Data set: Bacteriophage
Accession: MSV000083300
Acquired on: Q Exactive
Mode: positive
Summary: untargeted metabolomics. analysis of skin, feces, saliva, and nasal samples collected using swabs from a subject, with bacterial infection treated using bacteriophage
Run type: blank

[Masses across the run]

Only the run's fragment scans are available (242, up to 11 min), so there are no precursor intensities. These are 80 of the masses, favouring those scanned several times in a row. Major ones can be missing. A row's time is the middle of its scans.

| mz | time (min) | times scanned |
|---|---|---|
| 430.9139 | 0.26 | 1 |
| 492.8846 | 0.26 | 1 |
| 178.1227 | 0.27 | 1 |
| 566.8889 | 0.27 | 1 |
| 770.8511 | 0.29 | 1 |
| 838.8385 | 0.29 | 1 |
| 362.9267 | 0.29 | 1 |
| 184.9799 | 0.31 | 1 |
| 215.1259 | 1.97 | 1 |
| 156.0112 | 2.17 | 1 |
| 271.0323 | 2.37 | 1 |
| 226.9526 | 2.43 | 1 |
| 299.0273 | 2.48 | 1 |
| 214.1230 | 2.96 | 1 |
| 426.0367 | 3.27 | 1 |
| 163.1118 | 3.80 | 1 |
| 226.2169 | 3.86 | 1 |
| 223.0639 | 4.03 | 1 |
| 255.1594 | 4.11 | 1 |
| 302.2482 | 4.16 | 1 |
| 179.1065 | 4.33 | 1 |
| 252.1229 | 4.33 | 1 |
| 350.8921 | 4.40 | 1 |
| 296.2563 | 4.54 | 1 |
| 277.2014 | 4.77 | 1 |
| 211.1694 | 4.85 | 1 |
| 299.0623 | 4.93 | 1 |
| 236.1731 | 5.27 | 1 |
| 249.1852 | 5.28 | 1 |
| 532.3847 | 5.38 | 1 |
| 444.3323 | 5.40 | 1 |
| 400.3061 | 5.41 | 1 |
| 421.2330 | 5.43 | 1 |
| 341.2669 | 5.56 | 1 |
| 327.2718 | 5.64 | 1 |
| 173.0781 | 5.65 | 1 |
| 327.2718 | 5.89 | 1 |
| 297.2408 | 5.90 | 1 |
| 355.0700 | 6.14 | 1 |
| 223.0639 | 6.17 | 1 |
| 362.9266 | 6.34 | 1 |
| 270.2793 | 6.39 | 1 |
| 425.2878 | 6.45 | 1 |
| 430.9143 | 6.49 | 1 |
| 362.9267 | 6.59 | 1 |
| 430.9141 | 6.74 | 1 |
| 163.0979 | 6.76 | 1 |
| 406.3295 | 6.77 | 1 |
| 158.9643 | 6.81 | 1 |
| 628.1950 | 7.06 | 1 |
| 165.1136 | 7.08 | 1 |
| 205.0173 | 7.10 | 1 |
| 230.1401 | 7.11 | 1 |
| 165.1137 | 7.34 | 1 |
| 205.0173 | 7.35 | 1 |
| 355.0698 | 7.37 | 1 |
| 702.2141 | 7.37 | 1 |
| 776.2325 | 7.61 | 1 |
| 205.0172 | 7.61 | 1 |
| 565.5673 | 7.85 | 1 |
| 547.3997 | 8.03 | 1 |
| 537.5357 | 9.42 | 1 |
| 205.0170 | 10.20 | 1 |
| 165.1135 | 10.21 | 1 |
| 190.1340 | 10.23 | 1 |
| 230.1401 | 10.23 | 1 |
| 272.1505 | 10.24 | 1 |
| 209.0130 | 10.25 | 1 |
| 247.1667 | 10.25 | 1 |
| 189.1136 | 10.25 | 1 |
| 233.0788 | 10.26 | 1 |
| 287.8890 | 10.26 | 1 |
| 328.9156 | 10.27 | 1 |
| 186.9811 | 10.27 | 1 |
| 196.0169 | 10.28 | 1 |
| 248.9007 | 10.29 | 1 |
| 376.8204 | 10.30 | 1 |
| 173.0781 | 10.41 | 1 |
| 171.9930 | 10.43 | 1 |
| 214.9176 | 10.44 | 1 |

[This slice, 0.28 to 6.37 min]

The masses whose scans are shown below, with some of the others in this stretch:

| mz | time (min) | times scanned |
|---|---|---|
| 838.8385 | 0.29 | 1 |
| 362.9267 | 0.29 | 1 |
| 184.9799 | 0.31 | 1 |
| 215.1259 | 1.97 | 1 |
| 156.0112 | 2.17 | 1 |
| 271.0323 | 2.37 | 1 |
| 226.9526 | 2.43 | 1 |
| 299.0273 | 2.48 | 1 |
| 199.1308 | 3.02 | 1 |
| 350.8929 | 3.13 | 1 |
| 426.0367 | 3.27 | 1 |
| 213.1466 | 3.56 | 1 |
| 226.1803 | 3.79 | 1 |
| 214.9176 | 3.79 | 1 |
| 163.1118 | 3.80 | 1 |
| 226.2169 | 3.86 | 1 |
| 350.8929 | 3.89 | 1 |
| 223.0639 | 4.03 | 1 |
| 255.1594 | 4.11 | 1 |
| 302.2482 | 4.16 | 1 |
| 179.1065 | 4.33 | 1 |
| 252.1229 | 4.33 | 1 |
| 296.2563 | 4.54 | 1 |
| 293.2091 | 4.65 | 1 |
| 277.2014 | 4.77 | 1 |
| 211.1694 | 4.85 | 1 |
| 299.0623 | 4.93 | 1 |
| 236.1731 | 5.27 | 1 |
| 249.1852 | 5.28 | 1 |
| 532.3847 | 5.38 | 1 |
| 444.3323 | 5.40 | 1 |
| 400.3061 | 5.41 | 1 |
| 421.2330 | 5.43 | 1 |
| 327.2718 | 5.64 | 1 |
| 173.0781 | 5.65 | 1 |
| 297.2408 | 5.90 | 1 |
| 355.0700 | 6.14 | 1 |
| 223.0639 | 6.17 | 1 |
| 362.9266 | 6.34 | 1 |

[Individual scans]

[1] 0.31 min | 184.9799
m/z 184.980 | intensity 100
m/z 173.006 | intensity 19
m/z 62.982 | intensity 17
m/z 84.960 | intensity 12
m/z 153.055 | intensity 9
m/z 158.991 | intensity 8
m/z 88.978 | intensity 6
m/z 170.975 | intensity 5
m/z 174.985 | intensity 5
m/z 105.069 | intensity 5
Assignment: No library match. No confident formula.

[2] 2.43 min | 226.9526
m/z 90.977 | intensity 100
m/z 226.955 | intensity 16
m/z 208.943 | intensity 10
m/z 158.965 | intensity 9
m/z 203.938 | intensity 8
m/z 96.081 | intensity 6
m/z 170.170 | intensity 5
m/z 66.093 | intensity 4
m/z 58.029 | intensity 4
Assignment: Reads as salt cluster ion.

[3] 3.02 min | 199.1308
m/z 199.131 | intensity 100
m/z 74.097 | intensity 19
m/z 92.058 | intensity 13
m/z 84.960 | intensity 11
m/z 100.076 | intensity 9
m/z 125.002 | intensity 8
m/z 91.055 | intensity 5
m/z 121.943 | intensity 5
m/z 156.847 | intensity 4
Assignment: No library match. No confident formula.

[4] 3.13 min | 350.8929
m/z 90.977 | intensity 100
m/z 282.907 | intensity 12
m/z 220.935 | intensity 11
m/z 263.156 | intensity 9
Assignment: Reads as inorganic or metal-containing ion.

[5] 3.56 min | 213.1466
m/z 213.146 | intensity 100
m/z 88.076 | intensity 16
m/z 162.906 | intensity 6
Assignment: Tentative composition C10H22NaO3+. This scan alone may not settle the call.

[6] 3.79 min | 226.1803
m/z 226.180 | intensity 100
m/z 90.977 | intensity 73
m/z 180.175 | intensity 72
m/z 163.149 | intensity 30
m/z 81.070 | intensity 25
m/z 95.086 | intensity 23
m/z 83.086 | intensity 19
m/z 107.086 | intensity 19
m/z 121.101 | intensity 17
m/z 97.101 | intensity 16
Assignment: Tentative composition C13H24NO2+.
Assigned peaks: m/z 81.070 C6H9+ loss of C7H15NO2 | m/z 83.086 C6H11+ loss of C7H13NO2 | m/z 95.086 C7H11+ loss of C6H13NO2 | m/z 97.101 C7H13+ loss of C6H11NO2 | m/z 107.086 C8H11+ loss of C5H13NO2 | m/z 121.101 C9H13+ loss of C4H11NO2 | m/z 163.149 C12H19+ loss of CH5NO2 | m/z 180.175 C12H22N+ loss of CH2O2 | m/z 226.180 precursor

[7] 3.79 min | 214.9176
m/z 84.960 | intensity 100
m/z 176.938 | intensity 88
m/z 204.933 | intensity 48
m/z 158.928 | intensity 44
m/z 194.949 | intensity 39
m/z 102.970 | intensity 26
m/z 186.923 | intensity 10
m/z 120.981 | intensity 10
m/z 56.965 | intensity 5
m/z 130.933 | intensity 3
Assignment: Reads as inorganic or metal-containing ion.

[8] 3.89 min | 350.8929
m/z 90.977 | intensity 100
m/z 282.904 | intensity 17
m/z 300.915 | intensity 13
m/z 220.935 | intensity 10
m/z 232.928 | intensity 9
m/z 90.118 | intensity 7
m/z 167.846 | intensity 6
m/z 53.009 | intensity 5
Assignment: Reads as inorganic or metal-containing ion.

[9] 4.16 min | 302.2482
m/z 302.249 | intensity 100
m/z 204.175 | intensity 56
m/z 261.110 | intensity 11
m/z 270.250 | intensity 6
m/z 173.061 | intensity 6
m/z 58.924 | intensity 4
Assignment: Ion C20H32NO+, likely [M+H]+ of C20H31NO; structure open.
Assigned peaks: m/z 204.175 C14H22N+ loss of C6H10O | m/z 302.249 precursor
Ranked candidates for C20H31NO [M+H]+: 0.10 OC(CCN1CCCCC1)(c1ccccc1)C1CCCCC1 | 0.90 none of these

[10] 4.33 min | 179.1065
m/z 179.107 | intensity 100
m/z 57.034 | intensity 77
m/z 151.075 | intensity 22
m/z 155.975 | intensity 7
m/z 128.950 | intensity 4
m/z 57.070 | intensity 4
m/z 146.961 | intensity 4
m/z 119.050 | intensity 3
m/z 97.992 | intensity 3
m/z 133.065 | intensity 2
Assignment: Tentative composition C11H15O2+. May be an in-source fragment.
Assigned peaks: m/z 57.034 C3H5O+ loss of C8H10O | m/z 57.070 C4H9+ loss of C7H6O2 | m/z 151.075 C9H11O2+ loss of C2H4 | m/z 179.107 precursor

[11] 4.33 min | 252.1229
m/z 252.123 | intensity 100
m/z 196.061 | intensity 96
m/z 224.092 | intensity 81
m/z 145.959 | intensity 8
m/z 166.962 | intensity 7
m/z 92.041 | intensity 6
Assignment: Tentatively CCOC(=O)c1cc(C(=O)OCC)c(C)nc1C (C13H17NO4, [M+H]+).
Assigned peaks: m/z 196.061 C9H10NO4+ loss of C4H8 | m/z 224.092 C11H14NO4+ loss of C2H4 | m/z 252.123 precursor
Ranked candidates for C13H17NO4 [M+H]+: 0.55 CCOC(=O)c1cc(C(=O)OCC)c(C)nc1C | 0.45 none of these

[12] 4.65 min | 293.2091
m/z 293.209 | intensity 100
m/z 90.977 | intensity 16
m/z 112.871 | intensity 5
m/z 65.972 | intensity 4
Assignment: Tentative composition C16H30NaO3+. Another ion of the same compound would help confirm this.

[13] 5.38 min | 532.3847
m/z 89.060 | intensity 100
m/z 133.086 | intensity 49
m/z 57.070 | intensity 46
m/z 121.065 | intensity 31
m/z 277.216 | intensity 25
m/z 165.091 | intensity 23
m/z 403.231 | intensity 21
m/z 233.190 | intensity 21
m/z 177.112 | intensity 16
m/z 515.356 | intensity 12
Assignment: [M+NH4]+ of C28H50O8, probably CC(C)(C)CC(C)(C)c1ccc(OCCOCCOCCOCCOCCOCCOCCO)cc1. Likely class: Benzene and substituted derivatives.
Assigned peaks: m/z 57.070 C4H9+ | m/z 121.065 C8H9O+ | m/z 165.091 C10H13O2+ | m/z 233.190 C16H25O+ | m/z 277.216 C18H29O2+ | m/z 403.231 C20H35O8+ loss of C8H19N | m/z 515.356 C28H51O8+ loss of NH3
Ranked candidates for C28H50O8 [M+NH4]+: 0.77 CC(C)(C)CC(C)(C)c1ccc(OCCOCCOCCOCCOCCOCCOCCO)cc1 | 0.23 none of these

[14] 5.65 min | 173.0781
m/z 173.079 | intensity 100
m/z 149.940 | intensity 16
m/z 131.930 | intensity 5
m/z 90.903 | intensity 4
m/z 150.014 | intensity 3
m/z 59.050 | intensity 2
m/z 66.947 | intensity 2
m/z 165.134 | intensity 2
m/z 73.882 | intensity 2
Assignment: Tentative composition C6H14NaO4+.

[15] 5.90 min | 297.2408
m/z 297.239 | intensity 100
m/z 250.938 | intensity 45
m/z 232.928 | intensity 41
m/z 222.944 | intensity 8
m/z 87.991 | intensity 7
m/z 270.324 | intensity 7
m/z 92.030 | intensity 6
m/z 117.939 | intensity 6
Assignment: Reads as inorganic or metal-containing ion. This scan alone may not settle the call.

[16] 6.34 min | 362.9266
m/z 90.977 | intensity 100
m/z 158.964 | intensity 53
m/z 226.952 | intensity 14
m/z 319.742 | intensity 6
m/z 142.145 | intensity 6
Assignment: Reads as salt cluster ion.

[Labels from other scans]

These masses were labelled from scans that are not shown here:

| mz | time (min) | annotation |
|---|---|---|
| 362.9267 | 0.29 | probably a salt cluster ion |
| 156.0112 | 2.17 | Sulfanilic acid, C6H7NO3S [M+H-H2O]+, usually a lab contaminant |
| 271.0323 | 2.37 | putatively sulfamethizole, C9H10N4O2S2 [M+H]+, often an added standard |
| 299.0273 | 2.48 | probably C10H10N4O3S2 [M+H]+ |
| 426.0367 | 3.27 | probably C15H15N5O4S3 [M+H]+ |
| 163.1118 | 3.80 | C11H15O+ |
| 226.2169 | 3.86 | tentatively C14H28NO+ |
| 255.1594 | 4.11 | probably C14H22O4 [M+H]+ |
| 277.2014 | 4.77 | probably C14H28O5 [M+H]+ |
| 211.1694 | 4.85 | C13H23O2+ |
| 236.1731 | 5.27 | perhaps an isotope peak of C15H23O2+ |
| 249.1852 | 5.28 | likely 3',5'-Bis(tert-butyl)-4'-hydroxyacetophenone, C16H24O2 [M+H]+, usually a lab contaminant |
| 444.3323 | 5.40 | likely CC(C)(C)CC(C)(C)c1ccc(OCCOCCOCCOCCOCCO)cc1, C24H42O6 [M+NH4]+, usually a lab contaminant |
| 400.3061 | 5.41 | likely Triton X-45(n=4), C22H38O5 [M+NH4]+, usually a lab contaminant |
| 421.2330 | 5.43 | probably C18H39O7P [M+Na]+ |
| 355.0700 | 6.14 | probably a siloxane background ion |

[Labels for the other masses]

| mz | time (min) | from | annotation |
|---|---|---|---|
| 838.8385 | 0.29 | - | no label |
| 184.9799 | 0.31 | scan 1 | no label |
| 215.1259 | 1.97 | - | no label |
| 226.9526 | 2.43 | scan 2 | probably a salt cluster ion |
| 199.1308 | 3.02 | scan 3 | no label |
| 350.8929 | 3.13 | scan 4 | probably an inorganic or metal-containing ion |
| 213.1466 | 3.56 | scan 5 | tentatively C10H22NaO3+ |
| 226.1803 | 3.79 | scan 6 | tentatively C13H24NO2+ |
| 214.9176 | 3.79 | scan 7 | probably an inorganic or metal-containing ion |
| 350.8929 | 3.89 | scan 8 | probably an inorganic or metal-containing ion |
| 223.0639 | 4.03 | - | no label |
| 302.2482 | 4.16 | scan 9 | probably C20H31NO [M+H]+ |
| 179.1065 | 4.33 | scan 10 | tentatively C11H15O2+ |
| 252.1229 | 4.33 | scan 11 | tentatively CCOC(=O)c1cc(C(=O)OCC)c(C)nc1C, C13H17NO4 [M+H]+ |
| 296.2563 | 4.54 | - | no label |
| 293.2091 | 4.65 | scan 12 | tentatively C16H30NaO3+ |
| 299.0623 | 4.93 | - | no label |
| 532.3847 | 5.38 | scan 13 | likely CC(C)(C)CC(C)(C)c1ccc(OCCOCCOCCOCCOCCOCCOCCO)cc1, C28H50O8 [M+NH4]+, usually a lab contaminant |
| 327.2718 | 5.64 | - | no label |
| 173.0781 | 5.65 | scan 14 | tentatively C6H14NaO4+ |
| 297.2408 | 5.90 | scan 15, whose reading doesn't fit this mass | no label |
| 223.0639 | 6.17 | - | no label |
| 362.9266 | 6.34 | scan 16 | probably a salt cluster ion |